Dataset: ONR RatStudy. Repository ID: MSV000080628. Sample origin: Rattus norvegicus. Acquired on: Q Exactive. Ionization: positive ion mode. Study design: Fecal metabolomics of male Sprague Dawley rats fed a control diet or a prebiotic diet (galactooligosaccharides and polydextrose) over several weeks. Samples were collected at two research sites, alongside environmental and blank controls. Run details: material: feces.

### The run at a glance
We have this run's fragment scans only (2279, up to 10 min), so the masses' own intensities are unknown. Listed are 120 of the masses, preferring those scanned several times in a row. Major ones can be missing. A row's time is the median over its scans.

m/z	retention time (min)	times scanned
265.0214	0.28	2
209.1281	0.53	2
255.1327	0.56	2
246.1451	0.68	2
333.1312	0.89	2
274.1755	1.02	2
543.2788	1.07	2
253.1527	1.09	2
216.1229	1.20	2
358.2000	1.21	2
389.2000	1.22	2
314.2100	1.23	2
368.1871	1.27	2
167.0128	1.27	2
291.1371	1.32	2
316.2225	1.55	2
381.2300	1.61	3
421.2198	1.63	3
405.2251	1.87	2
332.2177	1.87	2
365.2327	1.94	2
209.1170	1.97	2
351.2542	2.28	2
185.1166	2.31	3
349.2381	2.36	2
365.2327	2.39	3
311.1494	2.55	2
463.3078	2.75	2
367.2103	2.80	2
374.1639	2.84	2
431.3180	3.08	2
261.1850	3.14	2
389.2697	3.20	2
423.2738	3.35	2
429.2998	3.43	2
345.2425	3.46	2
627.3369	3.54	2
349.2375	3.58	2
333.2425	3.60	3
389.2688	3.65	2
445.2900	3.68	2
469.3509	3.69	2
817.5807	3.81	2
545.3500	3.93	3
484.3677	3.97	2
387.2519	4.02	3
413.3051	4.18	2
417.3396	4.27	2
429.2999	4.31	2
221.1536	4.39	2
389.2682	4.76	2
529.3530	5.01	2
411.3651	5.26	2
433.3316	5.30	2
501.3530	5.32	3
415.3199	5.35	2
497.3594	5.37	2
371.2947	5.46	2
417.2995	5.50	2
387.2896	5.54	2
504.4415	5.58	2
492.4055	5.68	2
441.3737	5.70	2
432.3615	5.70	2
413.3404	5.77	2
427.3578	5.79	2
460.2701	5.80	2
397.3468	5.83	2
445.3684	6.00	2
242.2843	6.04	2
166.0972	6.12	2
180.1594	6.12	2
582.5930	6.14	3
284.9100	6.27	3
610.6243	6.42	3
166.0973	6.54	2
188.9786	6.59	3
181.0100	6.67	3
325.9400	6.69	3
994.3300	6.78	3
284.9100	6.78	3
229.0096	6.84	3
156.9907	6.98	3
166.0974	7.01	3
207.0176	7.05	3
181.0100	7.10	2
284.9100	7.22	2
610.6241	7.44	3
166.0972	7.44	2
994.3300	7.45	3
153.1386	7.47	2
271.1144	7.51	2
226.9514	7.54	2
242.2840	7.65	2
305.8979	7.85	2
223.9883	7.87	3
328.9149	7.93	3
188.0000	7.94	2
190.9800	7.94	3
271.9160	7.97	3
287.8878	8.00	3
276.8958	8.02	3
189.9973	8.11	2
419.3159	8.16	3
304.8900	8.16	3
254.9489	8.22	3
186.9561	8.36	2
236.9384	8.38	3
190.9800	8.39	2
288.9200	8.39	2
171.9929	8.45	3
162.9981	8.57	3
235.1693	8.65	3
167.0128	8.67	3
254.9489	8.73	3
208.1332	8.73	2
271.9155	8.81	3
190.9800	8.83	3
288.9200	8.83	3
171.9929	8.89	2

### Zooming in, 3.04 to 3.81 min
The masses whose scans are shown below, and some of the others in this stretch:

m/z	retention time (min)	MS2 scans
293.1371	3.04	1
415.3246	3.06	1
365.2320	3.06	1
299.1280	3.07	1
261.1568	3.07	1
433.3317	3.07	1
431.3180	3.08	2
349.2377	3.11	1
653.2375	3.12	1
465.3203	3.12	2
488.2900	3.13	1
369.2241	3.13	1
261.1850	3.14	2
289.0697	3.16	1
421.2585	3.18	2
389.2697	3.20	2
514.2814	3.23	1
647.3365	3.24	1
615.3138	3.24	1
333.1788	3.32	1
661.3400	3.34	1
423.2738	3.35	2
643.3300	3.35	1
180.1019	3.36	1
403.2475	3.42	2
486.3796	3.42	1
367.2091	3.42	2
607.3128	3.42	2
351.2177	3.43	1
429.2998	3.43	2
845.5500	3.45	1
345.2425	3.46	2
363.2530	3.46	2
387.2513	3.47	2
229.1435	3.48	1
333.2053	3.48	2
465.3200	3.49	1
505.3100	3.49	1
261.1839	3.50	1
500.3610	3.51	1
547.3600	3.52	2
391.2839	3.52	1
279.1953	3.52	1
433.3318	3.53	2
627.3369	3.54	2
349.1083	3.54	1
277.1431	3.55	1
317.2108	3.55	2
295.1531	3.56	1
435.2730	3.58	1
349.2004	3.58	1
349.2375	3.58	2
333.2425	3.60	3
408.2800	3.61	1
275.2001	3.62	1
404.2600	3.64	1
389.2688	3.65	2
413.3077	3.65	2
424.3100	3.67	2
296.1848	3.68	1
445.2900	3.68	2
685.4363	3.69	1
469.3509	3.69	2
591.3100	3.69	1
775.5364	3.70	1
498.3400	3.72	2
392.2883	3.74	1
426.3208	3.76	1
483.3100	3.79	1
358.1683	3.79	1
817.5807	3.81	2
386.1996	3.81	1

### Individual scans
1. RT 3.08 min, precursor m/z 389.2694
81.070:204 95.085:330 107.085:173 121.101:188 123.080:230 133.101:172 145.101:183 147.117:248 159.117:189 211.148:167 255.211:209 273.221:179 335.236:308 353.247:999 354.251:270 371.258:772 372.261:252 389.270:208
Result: Ion formula C24H37O4+; adduct and structure open. Likely class: Steroids and steroid derivatives.
Annotated peaks: 81.070 = C6H9+; 95.085 = C7H11+; 107.085 = C8H11+; 123.080 = C8H11O+; 133.101 = C10H13+; 145.101 = C11H13+; 147.117 = C11H15+; 159.117 = C12H15+; 211.148 = C16H19+; 255.211 = C19H27+; 273.221 = C19H29O+; 335.236 = C24H31O+ (3 H2O lost); 353.247 = C24H33O2+ (2 H2O lost); 371.258 = C24H35O3+ (H2O lost); 389.270 = precursor

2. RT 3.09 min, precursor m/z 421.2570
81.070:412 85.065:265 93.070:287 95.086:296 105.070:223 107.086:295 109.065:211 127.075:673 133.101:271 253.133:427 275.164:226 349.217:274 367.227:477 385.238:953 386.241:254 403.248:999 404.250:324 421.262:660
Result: Tentative composition C24H37O6+.
Annotated peaks: 81.070 = C6H9+; 85.065 = C5H9O+; 93.070 = C7H9+; 95.086 = C7H11+; 105.070 = C8H9+; 107.086 = C8H11+; 109.065 = C7H9O+; 127.075 = C7H11O2+; 133.101 = C10H13+; 275.164 = C17H23O3+; 349.217 = C24H29O2+; 367.227 = C24H31O3+ (3 H2O lost); 385.238 = C24H33O4+ (2 H2O lost); 403.248 = C24H35O5+ (H2O lost); 421.262 = precursor

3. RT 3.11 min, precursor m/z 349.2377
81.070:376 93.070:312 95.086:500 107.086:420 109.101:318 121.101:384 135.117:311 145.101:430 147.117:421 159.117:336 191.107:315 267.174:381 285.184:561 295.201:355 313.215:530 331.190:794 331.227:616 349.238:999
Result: Ion formula C21H33O4+; adduct and structure open.
Annotated peaks: 81.070 = C6H9+; 93.070 = C7H9+; 95.086 = C7H11+; 107.086 = C8H11+; 109.101 = C8H13+; 135.117 = C10H15+; 145.101 = C11H13+; 147.117 = C11H15+; 159.117 = C12H15+; 191.107 = C12H15O2+; 267.174 = C19H23O+; 285.184 = C19H25O2+; 313.215 = C21H29O2+ (2 H2O lost); 331.227 = C21H31O3+ (H2O lost); 349.238 = precursor

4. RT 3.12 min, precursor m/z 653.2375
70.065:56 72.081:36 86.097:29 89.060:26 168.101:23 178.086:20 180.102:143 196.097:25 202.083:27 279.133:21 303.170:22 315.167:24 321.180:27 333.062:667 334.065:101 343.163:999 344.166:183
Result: Low-mass fragments fit 70.065 C4H8N+. Formula candidates: C26H41N2O17+, score 0.16.

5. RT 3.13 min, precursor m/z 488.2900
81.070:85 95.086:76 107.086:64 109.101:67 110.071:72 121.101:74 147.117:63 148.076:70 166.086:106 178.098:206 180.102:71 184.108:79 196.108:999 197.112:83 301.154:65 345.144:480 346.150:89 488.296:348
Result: Low-mass fragments fit 147.117 C11H15+, 109.101 C8H13+, 107.086 C8H11+, 95.086 C7H11+, 81.070 C6H9+. Formula candidates: C30H38N3O3+, score 0.14.

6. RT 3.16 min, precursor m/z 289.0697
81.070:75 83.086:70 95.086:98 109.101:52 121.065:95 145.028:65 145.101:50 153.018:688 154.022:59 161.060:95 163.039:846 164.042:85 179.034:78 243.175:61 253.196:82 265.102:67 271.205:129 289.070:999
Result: [M+H]+ of C15H12O6; a weak lead is Eriodictyol, O=C1CC(c2ccc(O)c(O)c2)Oc2cc(O)cc(O)c21 or something close to it.
Annotated peaks: 121.065 = C8H9O+; 145.028 = C9H5O2+; 153.018 = C7H5O4+; 161.060 = C10H9O2+; 163.039 = C9H7O3+; 179.034 = C9H7O4+; 289.070 = precursor
Candidates for C15H12O6 [M+H]+, with the chance of each: Eriodictyol, O=C1CC(c2ccc(O)c(O)c2)Oc2cc(O)cc(O)c21 0.36; 2',3,4,4',6'-pentahydroxychalcone, O=C(C=Cc1ccc(O)c(O)c1)c1c(O)cc(O)cc1O 0.20; Okanin, O=C(C=Cc1ccc(O)c(O)c1)c1ccc(O)c(O)c1O 0.06; none of these 0.38

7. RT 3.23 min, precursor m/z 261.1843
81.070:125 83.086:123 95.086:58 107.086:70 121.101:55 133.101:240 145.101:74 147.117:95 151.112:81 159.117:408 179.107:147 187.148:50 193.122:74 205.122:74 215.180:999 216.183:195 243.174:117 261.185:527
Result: Ion C17H25O2+, likely [M+H]+ of C17H24O2; structure open.
Annotated peaks: 81.070 = C6H9+; 83.086 = C6H11+; 95.086 = C7H11+; 107.086 = C8H11+; 133.101 = C10H13+; 145.101 = C11H13+; 147.117 = C11H15+; 151.112 = C10H15O+; 159.117 = C12H15+; 179.107 = C11H15O2+ (C6H10 lost); 187.148 = C14H19+ (C3H6O2 lost); 193.122 = C12H17O2+ (C5H8 lost); 205.122 = C13H17O2+ (C4H8 lost); 215.180 = C16H23+ (CH2O2 lost); 243.174 = C17H23O+ (H2O lost); 261.185 = precursor

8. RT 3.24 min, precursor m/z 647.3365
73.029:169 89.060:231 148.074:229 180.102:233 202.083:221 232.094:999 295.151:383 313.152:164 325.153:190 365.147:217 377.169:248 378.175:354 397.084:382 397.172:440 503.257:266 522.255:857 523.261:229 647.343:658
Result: Ion C34H48N4NaO7+, likely [M+Na]+ of C34H48N4O7; structure open.
Annotated peaks: 73.029 = C3H5O2+; 148.074 = C7H11NNaO+; 180.102 = C10H14NO2+; 378.175 = C17H27N2NaO6+•; 522.255 = C27H37N3NaO6+; 647.343 = precursor

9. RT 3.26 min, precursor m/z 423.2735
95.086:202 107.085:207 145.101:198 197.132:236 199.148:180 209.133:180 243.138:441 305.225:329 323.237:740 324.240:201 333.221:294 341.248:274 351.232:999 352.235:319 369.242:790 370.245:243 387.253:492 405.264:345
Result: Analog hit: 3a-7,12-diketo-cholanic-acid | CC(CCC(=O)O)C1CCC2C3C(=O)CC4CC(O)CCC4(C)C3CC(=O)C12C | [M+H]+ | delta +18.0106 | +H2O. Ion formula C24H39O6+. The scaffold is a hypothesis.
Annotated peaks: 95.086 = C7H11+; 107.085 = C8H11+; 145.101 = C11H13+; 197.132 = C15H17+; 199.148 = C15H19+; 209.133 = C16H17+; 305.225 = C23H29+; 323.237 = C23H31O+; 333.221 = C24H29O+; 341.248 = C23H33O2+; 351.232 = C24H31O2+; 369.242 = C24H33O3+ (3 H2O lost); 387.253 = C24H35O4+ (2 H2O lost); 405.264 = C24H37O5+ (H2O lost)

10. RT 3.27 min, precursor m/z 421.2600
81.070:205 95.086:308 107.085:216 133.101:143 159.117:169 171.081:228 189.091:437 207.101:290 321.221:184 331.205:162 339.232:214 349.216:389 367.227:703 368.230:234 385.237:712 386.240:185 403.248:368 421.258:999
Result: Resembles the [M+H]+ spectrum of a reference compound (CC(CCC(=O)O)C1CCC2C3C(=O)C(O)C4CC(O)CCC4(C)C3CCC12C, m/z 407.2792); the precursor differs by +O -H2. So [M+H]+ of C24H36O6. The scaffold is a hypothesis.
Annotated peaks: 81.070 = C6H9+; 95.086 = C7H11+; 107.085 = C8H11+; 133.101 = C10H13+; 159.117 = C12H15+; 171.081 = C12H11O+; 189.091 = C12H13O2+; 207.101 = C12H15O3+; 331.205 = C24H27O+; 339.232 = C23H31O2+; 349.216 = C24H29O2+; 403.248 = C24H35O5+ (H2O lost); 421.258 = precursor

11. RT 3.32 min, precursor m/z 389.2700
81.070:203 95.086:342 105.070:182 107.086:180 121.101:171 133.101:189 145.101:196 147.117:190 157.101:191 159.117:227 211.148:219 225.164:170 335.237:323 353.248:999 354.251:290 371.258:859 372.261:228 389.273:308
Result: Ion formula C24H37O4+; adduct and structure open. Likely class: Steroids and steroid derivatives.
Annotated peaks: 81.070 = C6H9+; 95.086 = C7H11+; 105.070 = C8H9+; 107.086 = C8H11+; 133.101 = C10H13+; 145.101 = C11H13+; 147.117 = C11H15+; 157.101 = C12H13+; 159.117 = C12H15+; 211.148 = C16H19+; 225.164 = C17H21+; 335.237 = C24H31O+ (3 H2O lost); 353.248 = C24H33O2+ (2 H2O lost); 371.258 = C24H35O3+ (H2O lost); 389.273 = precursor

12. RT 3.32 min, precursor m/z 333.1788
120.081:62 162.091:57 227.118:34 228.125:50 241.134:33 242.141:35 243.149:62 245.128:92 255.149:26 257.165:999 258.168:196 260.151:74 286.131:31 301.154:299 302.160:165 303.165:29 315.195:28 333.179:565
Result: Ion C18H25N2O4+, likely [M+H]+ of C18H24N2O4; structure open.
Annotated peaks: 120.081 = C8H10N+; 162.091 = C10H12NO+; 243.149 = C15H19N2O+ (C3H6O3 lost); 245.128 = C14H17N2O2+ (C4H8O2 lost); 257.165 = C16H21N2O+ (C2H4O3 lost); 301.154 = C17H21N2O3+ (CH4O lost); 302.160 = C17H22N2O3+•; 333.179 = precursor

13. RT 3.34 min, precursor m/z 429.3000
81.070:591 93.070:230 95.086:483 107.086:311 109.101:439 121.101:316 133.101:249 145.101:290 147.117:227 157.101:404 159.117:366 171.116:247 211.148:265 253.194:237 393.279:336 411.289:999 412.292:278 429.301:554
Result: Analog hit: Gitoxigenin | CC12CCC(O)CC1CCC1C2CCC2(C)C(C3=CC(=O)OC3)C(O)CC12O | [M+H-H2O]+ | delta +56.0626 | +C4H8. Ion formula C27H41O4+. The link is tentative.
Annotated peaks: 81.070 = C6H9+; 93.070 = C7H9+; 95.086 = C7H11+; 107.086 = C8H11+; 109.101 = C8H13+; 133.101 = C10H13+; 145.101 = C11H13+; 147.117 = C11H15+; 157.101 = C12H13+; 159.117 = C12H15+; 171.116 = C13H15+; 211.148 = C16H19+; 253.194 = C19H25+; 393.279 = C27H37O2+ (2 H2O lost); 411.289 = C27H39O3+ (H2O lost); 429.301 = precursor

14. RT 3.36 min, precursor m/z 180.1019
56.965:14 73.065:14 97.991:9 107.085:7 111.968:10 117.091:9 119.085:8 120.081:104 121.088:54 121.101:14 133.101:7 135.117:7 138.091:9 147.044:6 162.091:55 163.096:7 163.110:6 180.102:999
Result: Ion formula C10H14NO2+; adduct and structure open.
Annotated peaks: 73.065 = C4H9O+; 107.085 = C8H11+ (C2H3NO2 lost); 119.085 = C9H11+ (CH3NO2 lost); 120.081 = C8H10N+ (C2H4O2 lost); 138.091 = C8H12NO+ (C2H2O lost); 162.091 = C10H12NO+ (H2O lost); 180.102 = precursor

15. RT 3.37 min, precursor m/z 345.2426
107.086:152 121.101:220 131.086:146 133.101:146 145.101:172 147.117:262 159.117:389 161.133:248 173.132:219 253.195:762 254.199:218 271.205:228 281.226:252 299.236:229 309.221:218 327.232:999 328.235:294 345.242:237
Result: Level 3: related to the [M+H-H2O]+ ion of a known compound, CC1(C(=O)O)CCCC2(C)C1CCC13CC(CCC21)C1(CO)OC31, with +C2H4 (+28.0313 Da). Ion formula C22H33O3+. The link is tentative.
Annotated peaks: 107.086 = C8H11+; 131.086 = C10H11+; 133.101 = C10H13+; 145.101 = C11H13+; 147.117 = C11H15+; 159.117 = C12H15+; 161.133 = C12H17+; 173.132 = C13H17+; 253.195 = C19H25+ (C3H8O3 lost); 271.205 = C19H27O+ (C3H6O2 lost); 281.226 = C21H29+ (CH2O2 + H2O lost); 299.236 = C21H31O+ (CH2O2 lost); 309.221 = C22H29O+ (2 H2O lost); 327.232 = C22H31O2+ (H2O lost); 345.242 = precursor

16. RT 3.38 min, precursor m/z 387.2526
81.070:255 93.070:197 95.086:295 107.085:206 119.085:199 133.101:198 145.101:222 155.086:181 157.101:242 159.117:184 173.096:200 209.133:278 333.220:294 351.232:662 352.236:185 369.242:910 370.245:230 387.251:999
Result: Ion formula C24H35O4+; adduct and structure open. Likely class: Steroids and steroid derivatives.
Annotated peaks: 81.070 = C6H9+; 93.070 = C7H9+; 95.086 = C7H11+; 107.085 = C8H11+; 119.085 = C9H11+; 133.101 = C10H13+; 145.101 = C11H13+; 155.086 = C12H11+; 157.101 = C12H13+; 159.117 = C12H15+; 173.096 = C12H13O+; 209.133 = C16H17+; 333.220 = C24H29O+ (3 H2O lost); 351.232 = C24H31O2+ (2 H2O lost); 369.242 = C24H33O3+ (H2O lost); 387.251 = precursor

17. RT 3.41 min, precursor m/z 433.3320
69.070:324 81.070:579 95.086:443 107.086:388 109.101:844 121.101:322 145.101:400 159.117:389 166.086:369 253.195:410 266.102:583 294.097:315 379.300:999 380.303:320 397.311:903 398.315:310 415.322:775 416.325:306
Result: Ion formula C27H45O4+; adduct and structure open. Likely class: Steroids and steroid derivatives.
Annotated peaks: 69.070 = C5H9+; 81.070 = C6H9+; 95.086 = C7H11+; 107.086 = C8H11+; 109.101 = C8H13+; 145.101 = C11H13+; 159.117 = C12H15+; 379.300 = C27H39O+ (3 H2O lost); 397.311 = C27H41O2+ (2 H2O lost); 415.322 = C27H43O3+ (H2O lost)

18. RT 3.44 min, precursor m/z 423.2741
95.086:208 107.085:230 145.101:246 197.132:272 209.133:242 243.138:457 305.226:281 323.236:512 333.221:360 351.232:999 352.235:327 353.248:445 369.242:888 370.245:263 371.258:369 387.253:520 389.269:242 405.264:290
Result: Ion C24H39O6+, likely [M+H]+ of C24H38O6; structure open. Likely class: Steroids and steroid derivatives.
Annotated peaks: 95.086 = C7H11+; 107.085 = C8H11+; 145.101 = C11H13+; 197.132 = C15H17+; 209.133 = C16H17+; 305.226 = C23H29+; 323.236 = C23H31O+; 333.221 = C24H29O+; 351.232 = C24H31O2+; 369.242 = C24H33O3+ (3 H2O lost); 387.253 = C24H35O4+ (2 H2O lost); 405.264 = C24H37O5+ (H2O lost)
Candidates for C24H38O6 [M+H]+, with the chance of each: CC(CCC(=O)O)C1CCC2C3C(=O)C(O)C4CC(O)CCC4(C)C3CC(O)C12C 0.09; CC(CCC(=O)O)C1CCC2C3C(O)CC4CC(O)CCC4(C)C3C(=O)C(O)C12C 0.08; none of these 0.83

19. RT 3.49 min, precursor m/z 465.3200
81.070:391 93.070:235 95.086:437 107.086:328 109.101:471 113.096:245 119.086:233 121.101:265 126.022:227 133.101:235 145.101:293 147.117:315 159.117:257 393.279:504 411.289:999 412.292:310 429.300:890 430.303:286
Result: Ion C27H45O6+, likely [M+H]+ of C27H44O6; structure open.
Annotated peaks: 81.070 = C6H9+; 93.070 = C7H9+; 95.086 = C7H11+; 107.086 = C8H11+; 109.101 = C8H13+; 113.096 = C7H13O+; 119.086 = C9H11+; 133.101 = C10H13+; 145.101 = C11H13+; 147.117 = C11H15+; 159.117 = C12H15+; 393.279 = C27H37O2+; 411.289 = C27H39O3+ (3 H2O lost); 429.300 = C27H41O4+ (2 H2O lost)
Candidates for C27H44O6 [M+H]+, with the chance of each: Ecdysone, CC(C(O)CCC(C)(C)O)C1CCC2(O)C3=CC(=O)C4CC(O)C(O)CC4(C)C3CCC12C 0.11; 2-Deoxy-20-hydroxyecdysone, CC(C)(O)CCC(O)C(C)(O)C1CCC2(O)C3=CC(=O)C4CC(O)CCC4(C)C3CCC12C 0.04; none of these 0.85

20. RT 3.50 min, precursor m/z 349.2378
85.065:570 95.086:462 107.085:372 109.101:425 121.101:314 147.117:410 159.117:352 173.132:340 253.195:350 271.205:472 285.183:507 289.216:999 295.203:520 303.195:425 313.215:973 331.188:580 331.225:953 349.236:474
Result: Ion C21H33O4+, likely [M+H]+ of C21H32O4; structure open. Likely class: Steroids and steroid derivatives.
Annotated peaks: 85.065 = C5H9O+; 95.086 = C7H11+; 107.085 = C8H11+; 109.101 = C8H13+; 147.117 = C11H15+; 159.117 = C12H15+; 173.132 = C13H17+; 253.195 = C19H25+; 271.205 = C19H27O+ (C2H6O3 lost); 285.183 = C19H25O2+; 289.216 = C19H29O2+ (C2H4O2 lost); 303.195 = C19H27O3+ (C2H6O lost); 313.215 = C21H29O2+ (2 H2O lost); 331.225 = C21H31O3+ (H2O lost); 349.236 = precursor
Candidates for C21H32O4 [M+H]+, with the chance of each: CC(=O)C1(O)CCC2C3CCC4CC(O)CCC4(C)C3C(=O)CC21C 0.35; CC(=O)C1CCC2C3CCC4CC(O)C(O)CC4(C)C3C(=O)CC12C 0.09; Alfadolone, CC12CC(=O)C3C(CCC4CC(O)CCC43C)C1CCC2C(=O)CO 0.08; CC(=O)C1CCC2C3CCC4CC(=O)C(O)(O)CC4(C)C3CCC12C 0.04; CC(=O)C1CCC2C3CCC4CC5(O)CCC4(C)C3(O5)C(O)CC12C 0.03; none of these 0.41

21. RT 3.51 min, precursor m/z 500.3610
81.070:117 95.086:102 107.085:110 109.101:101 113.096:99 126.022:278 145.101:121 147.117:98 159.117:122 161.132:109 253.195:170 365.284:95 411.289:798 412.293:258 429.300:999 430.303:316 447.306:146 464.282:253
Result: Ion C27H50NO7+, likely [M+NH4]+ of C27H46O7; structure open. Likely class: Steroids and steroid derivatives.
Annotated peaks: 81.070 = C6H9+; 95.086 = C7H11+; 107.085 = C8H11+; 109.101 = C8H13+; 113.096 = C7H13O+; 145.101 = C11H13+; 147.117 = C11H15+; 159.117 = C12H15+; 161.132 = C12H17+; 253.195 = C19H25+; 365.284 = C26H37O+; 411.289 = C27H39O3+; 429.300 = C27H41O4+

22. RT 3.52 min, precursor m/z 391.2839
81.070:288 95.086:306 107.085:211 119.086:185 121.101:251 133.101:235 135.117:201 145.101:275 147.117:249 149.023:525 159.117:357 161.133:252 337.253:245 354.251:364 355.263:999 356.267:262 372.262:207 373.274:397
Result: Ion formula C24H39O4+; adduct and structure open. Likely class: Steroids and steroid derivatives.
Annotated peaks: 81.070 = C6H9+; 95.086 = C7H11+; 107.085 = C8H11+; 119.086 = C9H11+; 133.101 = C10H13+; 135.117 = C10H15+; 145.101 = C11H13+; 147.117 = C11H15+; 149.023 = C8H5O3+; 159.117 = C12H15+; 161.133 = C12H17+; 337.253 = C24H33O+ (3 H2O lost); 355.263 = C24H35O2+ (2 H2O lost); 373.274 = C24H37O3+ (H2O lost)

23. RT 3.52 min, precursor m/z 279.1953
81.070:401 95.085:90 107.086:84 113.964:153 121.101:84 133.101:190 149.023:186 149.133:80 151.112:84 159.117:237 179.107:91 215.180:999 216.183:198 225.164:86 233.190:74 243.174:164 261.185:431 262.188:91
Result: Ion C17H27O3+, likely [M+H]+ of C17H26O3; structure open.
Annotated peaks: 81.070 = C6H9+; 95.085 = C7H11+; 107.086 = C8H11+; 133.101 = C10H13+; 149.133 = C11H17+; 151.112 = C10H15O+; 159.117 = C12H15+; 179.107 = C11H15O2+; 215.180 = C16H23+ (CH2O2 + H2O lost); 225.164 = C17H21+ (3 H2O lost); 233.190 = C16H25O+ (CH2O2 lost); 243.174 = C17H23O+ (2 H2O lost); 261.185 = C17H25O2+ (H2O lost)

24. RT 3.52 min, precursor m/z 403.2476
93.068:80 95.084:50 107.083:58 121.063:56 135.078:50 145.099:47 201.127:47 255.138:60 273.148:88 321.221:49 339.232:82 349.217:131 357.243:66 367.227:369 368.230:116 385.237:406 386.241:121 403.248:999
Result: Ion formula C24H35O5+; adduct and structure open. Likely class: Steroids and steroid derivatives.
Annotated peaks: 201.127 = C14H17O+; 255.138 = C17H19O2+; 273.148 = C17H21O3+; 321.221 = C23H29O+; 339.232 = C23H31O2+ (CH2O2 + H2O lost); 349.217 = C24H29O2+ (3 H2O lost); 357.243 = C23H33O3+ (CH2O2 lost); 367.227 = C24H31O3+ (2 H2O lost); 385.237 = C24H33O4+ (H2O lost); 403.248 = precursor

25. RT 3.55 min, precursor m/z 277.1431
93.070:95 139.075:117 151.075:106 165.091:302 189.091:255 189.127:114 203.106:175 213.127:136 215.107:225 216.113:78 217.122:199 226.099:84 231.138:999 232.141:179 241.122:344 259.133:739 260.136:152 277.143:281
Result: Ion formula C16H21O4+; adduct and structure open.
Annotated peaks: 93.070 = C7H9+; 139.075 = C8H11O2+; 151.075 = C9H11O2+; 165.091 = C10H13O2+; 189.091 = C12H13O2+ (C4H8O2 lost); 189.127 = C13H17O+ (C3H4O3 lost); 203.106 = C13H15O2+ (C3H6O2 lost); 213.127 = C15H17O+ (CH2O2 + H2O lost); 215.107 = C14H15O2+ (C2H6O2 lost); 217.122 = C14H17O2+ (C2H4O2 lost); 231.138 = C15H19O2+ (CH2O2 lost); 241.122 = C16H17O2+ (2 H2O lost); 259.133 = C16H19O3+ (H2O lost); 277.143 = precursor

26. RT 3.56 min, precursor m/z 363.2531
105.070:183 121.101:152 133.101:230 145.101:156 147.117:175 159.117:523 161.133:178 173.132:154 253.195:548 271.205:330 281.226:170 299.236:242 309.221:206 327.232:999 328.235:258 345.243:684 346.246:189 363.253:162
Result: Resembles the [M+H-H2O]+ spectrum of aphidicolin (CC1(CO)C(O)CCC2(C)C1CCC1CC3CC12CCC3(O)CO, m/z 321.2424); the precursor differs by +C2H2O. That gives C22H35O4+. Treat the relationship as a lead only.
Annotated peaks: 105.070 = C8H9+; 133.101 = C10H13+; 145.101 = C11H13+; 147.117 = C11H15+; 159.117 = C12H15+; 161.133 = C12H17+; 173.132 = C13H17+; 299.236 = C21H31O+ (CH2O2 + H2O lost); 309.221 = C22H29O+ (3 H2O lost); 327.232 = C22H31O2+ (2 H2O lost); 345.243 = C22H33O3+ (H2O lost); 363.253 = precursor

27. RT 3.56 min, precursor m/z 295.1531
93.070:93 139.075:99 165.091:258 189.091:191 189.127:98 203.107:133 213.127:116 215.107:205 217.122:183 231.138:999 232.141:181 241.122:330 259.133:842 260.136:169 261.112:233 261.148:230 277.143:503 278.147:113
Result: Ion C16H23O5+, likely [M+H]+ of C16H22O5; structure open.
Annotated peaks: 93.070 = C7H9+; 139.075 = C8H11O2+; 165.091 = C10H13O2+; 189.091 = C12H13O2+; 189.127 = C13H17O+; 203.107 = C13H15O2+ (C3H8O3 lost); 213.127 = C15H17O+; 215.107 = C14H15O2+; 217.122 = C14H17O2+ (C2H6O3 lost); 231.138 = C15H19O2+ (CH2O2 + H2O lost); 241.122 = C16H17O2+ (3 H2O lost); 259.133 = C16H19O3+ (2 H2O lost); 261.112 = C15H17O4+; 277.143 = C16H21O4+ (H2O lost)
Candidates for C16H22O5 [M+H]+, with the chance of each: Tocopheronic acid, CC1=C(C)C(=O)C(CCC(C)(O)CCC(=O)O)=C(C)C1=O 0.48; none of these 0.52

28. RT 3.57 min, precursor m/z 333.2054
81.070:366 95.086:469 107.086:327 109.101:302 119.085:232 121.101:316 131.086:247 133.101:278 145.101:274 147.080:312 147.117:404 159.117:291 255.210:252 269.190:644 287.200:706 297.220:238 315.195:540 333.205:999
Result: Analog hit: a known compound | C=C1CCC2C(C)(C(=O)O)CCCC2(C)C1CCC(=CCO)CO | [M+H-H2O]+ | delta +13.9793 | +O -H2. That gives C20H29O4+. The scaffold is a hypothesis.
Annotated peaks: 81.070 = C6H9+; 95.086 = C7H11+; 107.086 = C8H11+; 109.101 = C8H13+; 119.085 = C9H11+; 131.086 = C10H11+; 133.101 = C10H13+; 145.101 = C11H13+; 147.080 = C10H11O+; 147.117 = C11H15+; 159.117 = C12H15+; 255.210 = C19H27+ (CH2O4 lost); 269.190 = C19H25O+ (CH2O2 + H2O lost); 287.200 = C19H27O2+ (CH2O2 lost); 315.195 = C20H27O3+ (H2O lost); 333.205 = precursor

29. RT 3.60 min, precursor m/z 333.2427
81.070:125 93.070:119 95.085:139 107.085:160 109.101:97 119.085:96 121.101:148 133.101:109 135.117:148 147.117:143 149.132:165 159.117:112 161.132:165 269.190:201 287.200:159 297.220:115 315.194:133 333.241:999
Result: Ion C21H33O3+, likely [M+H]+ of C21H32O3; structure open. Likely class: Steroids and steroid derivatives.
Annotated peaks: 81.070 = C6H9+; 93.070 = C7H9+; 95.085 = C7H11+; 107.085 = C8H11+; 109.101 = C8H13+; 119.085 = C9H11+; 133.101 = C10H13+; 135.117 = C10H15+; 147.117 = C11H15+; 149.132 = C11H17+; 159.117 = C12H15+; 161.132 = C12H17+; 269.190 = C19H25O+; 287.200 = C19H27O2+ (C2H6O lost); 297.220 = C21H29O+ (2 H2O lost); 333.241 = precursor
Candidates for C21H32O3 [M+H]+, with the chance of each: CC12CCC3C(CCC4CC(O)CCC43C)C1CC=C2C(=O)CO (in silico) 0.10; Alfaxalone, CC(=O)C1CCC2C3CCC4CC(O)CCC4(C)C3C(=O)CC12C 0.07; CC(=O)C1=CC(O)C2C3CCC4CC(O)CCC4(C)C3CCC12C 0.06; CC(=O)C1CC2C3CCC4CC(O)CCC4(C)C3CCC2(C)C1=O 0.04; CC(=O)C12OC1CC1C3CCC4CC(O)CCC4(C)C3CCC12C 0.03; none of these 0.70

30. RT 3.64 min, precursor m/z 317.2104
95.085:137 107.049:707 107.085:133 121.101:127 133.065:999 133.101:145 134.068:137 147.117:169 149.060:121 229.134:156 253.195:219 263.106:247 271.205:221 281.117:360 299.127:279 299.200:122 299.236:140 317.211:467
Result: Ion formula C20H29O3+; adduct and structure open.
Annotated peaks: 95.085 = C7H11+; 107.049 = C7H7O+; 107.085 = C8H11+; 133.065 = C9H9O+; 133.101 = C10H13+; 147.117 = C11H15+; 149.060 = C9H9O2+; 253.195 = C19H25+ (CH2O2 + H2O lost); 271.205 = C19H27O+ (CH2O2 lost); 299.200 = C20H27O2+ (H2O lost); 317.211 = precursor

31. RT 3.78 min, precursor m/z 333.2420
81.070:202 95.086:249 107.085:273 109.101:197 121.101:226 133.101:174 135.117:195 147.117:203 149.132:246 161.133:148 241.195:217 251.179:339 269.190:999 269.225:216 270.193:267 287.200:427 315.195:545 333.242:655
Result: Ion C21H33O3+, likely [M+H]+ of C21H32O3; structure open. Likely class: Steroids and steroid derivatives.
Annotated peaks: 81.070 = C6H9+; 95.086 = C7H11+; 107.085 = C8H11+; 109.101 = C8H13+; 133.101 = C10H13+; 135.117 = C10H15+; 147.117 = C11H15+; 149.132 = C11H17+; 161.133 = C12H17+; 241.195 = C18H25+ (C3H8O3 lost); 251.179 = C19H23+; 269.190 = C19H25O+; 269.225 = C20H29+ (CH2O2 + H2O lost); 287.200 = C19H27O2+ (C2H6O lost); 333.242 = precursor
Candidates for C21H32O3 [M+H]+, with the chance of each: Alfaxalone, CC(=O)C1CCC2C3CCC4CC(O)CCC4(C)C3C(=O)CC12C 0.14; 5beta-dihydrodeoxycorticosterone, CC12CCC(=O)CC1CCC1C2CCC2(C)C(C(=O)CO)CCC12 0.10; CC(O)C1CCC2C3C(=O)C=C4CC(O)CCC4(C)C3CCC12C 0.07; oxymetholone, CC12CC(=CO)C(=O)CC1CCC1C2CCC2(C)C1CCC2(C)O 0.05; none of these 0.64

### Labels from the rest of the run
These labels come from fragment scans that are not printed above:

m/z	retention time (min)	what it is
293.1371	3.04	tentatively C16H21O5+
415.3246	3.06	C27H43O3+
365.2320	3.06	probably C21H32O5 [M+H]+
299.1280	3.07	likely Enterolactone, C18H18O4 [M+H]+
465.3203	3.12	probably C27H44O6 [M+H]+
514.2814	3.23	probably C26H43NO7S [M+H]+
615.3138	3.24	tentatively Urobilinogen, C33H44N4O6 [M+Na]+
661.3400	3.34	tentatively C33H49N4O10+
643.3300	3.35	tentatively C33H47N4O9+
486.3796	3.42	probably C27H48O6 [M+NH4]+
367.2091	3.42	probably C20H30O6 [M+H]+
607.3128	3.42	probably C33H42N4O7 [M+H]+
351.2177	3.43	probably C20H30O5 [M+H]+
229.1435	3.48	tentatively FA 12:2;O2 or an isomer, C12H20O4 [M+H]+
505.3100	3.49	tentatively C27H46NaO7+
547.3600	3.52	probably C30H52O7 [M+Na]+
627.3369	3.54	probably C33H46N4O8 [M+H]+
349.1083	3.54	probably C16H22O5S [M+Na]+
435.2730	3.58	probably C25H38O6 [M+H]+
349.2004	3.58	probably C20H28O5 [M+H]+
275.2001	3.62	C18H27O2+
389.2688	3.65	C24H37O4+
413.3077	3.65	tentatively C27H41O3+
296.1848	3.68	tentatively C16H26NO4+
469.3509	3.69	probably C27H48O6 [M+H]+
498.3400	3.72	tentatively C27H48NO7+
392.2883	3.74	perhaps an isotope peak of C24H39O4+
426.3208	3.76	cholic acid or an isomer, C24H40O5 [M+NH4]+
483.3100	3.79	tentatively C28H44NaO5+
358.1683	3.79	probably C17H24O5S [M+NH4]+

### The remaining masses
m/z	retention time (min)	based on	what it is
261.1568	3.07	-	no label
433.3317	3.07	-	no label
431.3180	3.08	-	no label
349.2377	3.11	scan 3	C21H33O4+
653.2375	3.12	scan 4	no label
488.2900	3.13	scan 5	no label
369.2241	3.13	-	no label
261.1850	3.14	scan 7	probably C17H24O2 [M+H]+
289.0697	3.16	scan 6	tentatively Eriodictyol or an isomer, C15H12O6 [M+H]+
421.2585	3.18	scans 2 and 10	probably C24H36O6 [M+H]+
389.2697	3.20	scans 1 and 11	C24H37O4+
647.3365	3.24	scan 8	probably C34H48N4O7 [M+Na]+
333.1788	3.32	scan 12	probably C18H24N2O4 [M+H]+
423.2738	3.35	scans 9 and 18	probably C24H38O6 [M+H]+
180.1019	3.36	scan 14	C10H14NO2+
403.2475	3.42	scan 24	C24H35O5+
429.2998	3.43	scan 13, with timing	probably [M+H-2H2O]+ of the molecule that gives 465.3200 (C27H44O6)
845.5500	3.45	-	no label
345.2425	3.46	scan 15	C22H33O3+
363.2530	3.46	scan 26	C22H35O4+
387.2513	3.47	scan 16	C24H35O4+
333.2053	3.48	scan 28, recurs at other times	C20H29O4+ (perhaps background, or a peak's tail)
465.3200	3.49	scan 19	probably C27H44O6 [M+H]+
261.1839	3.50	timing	probably [M+H-H2O]+ of the molecule that gives 279.1953 (C17H26O3)
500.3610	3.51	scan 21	probably C27H46O7 [M+NH4]+
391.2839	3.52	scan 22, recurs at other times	C24H39O4+ (perhaps background, or a peak's tail)
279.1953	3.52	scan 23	probably C17H26O3 [M+H]+
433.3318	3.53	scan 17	C27H45O4+
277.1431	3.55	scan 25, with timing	probably [M+H-H2O]+ of the molecule that gives 295.1531 (C16H22O5)
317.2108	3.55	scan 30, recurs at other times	C20H29O3+ (perhaps background, or a peak's tail)
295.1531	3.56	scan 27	probably C16H22O5 [M+H]+
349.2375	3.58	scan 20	probably C21H32O4 [M+H]+
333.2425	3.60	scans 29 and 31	probably C21H32O3 [M+H]+
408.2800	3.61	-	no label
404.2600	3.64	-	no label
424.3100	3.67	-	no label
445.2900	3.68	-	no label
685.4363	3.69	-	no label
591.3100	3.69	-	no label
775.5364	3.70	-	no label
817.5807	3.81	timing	probably [2M+H]+ of the molecule that gives 426.3208 (cholic acid or an isomer)
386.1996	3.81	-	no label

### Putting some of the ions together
- At 3.49 min, 2 masses probably come from one molecule, C27H44O6: 465.3200 [M+H]+ and 429.2998 [M+H-2H2O]+.
- At 3.52 min, 2 masses probably come from one molecule, C17H26O3: 279.1953 [M+H]+ and 261.1839 [M+H-H2O]+.
- At 3.56 min, 2 masses probably come from one molecule, C16H22O5: 295.1531 [M+H]+ and 277.1431 [M+H-H2O]+.
- At 3.76 min, 2 masses probably come from one molecule, cholic acid or an isomer (C24H40O5): 426.3208 [M+NH4]+ and 817.5807 [2M+H]+.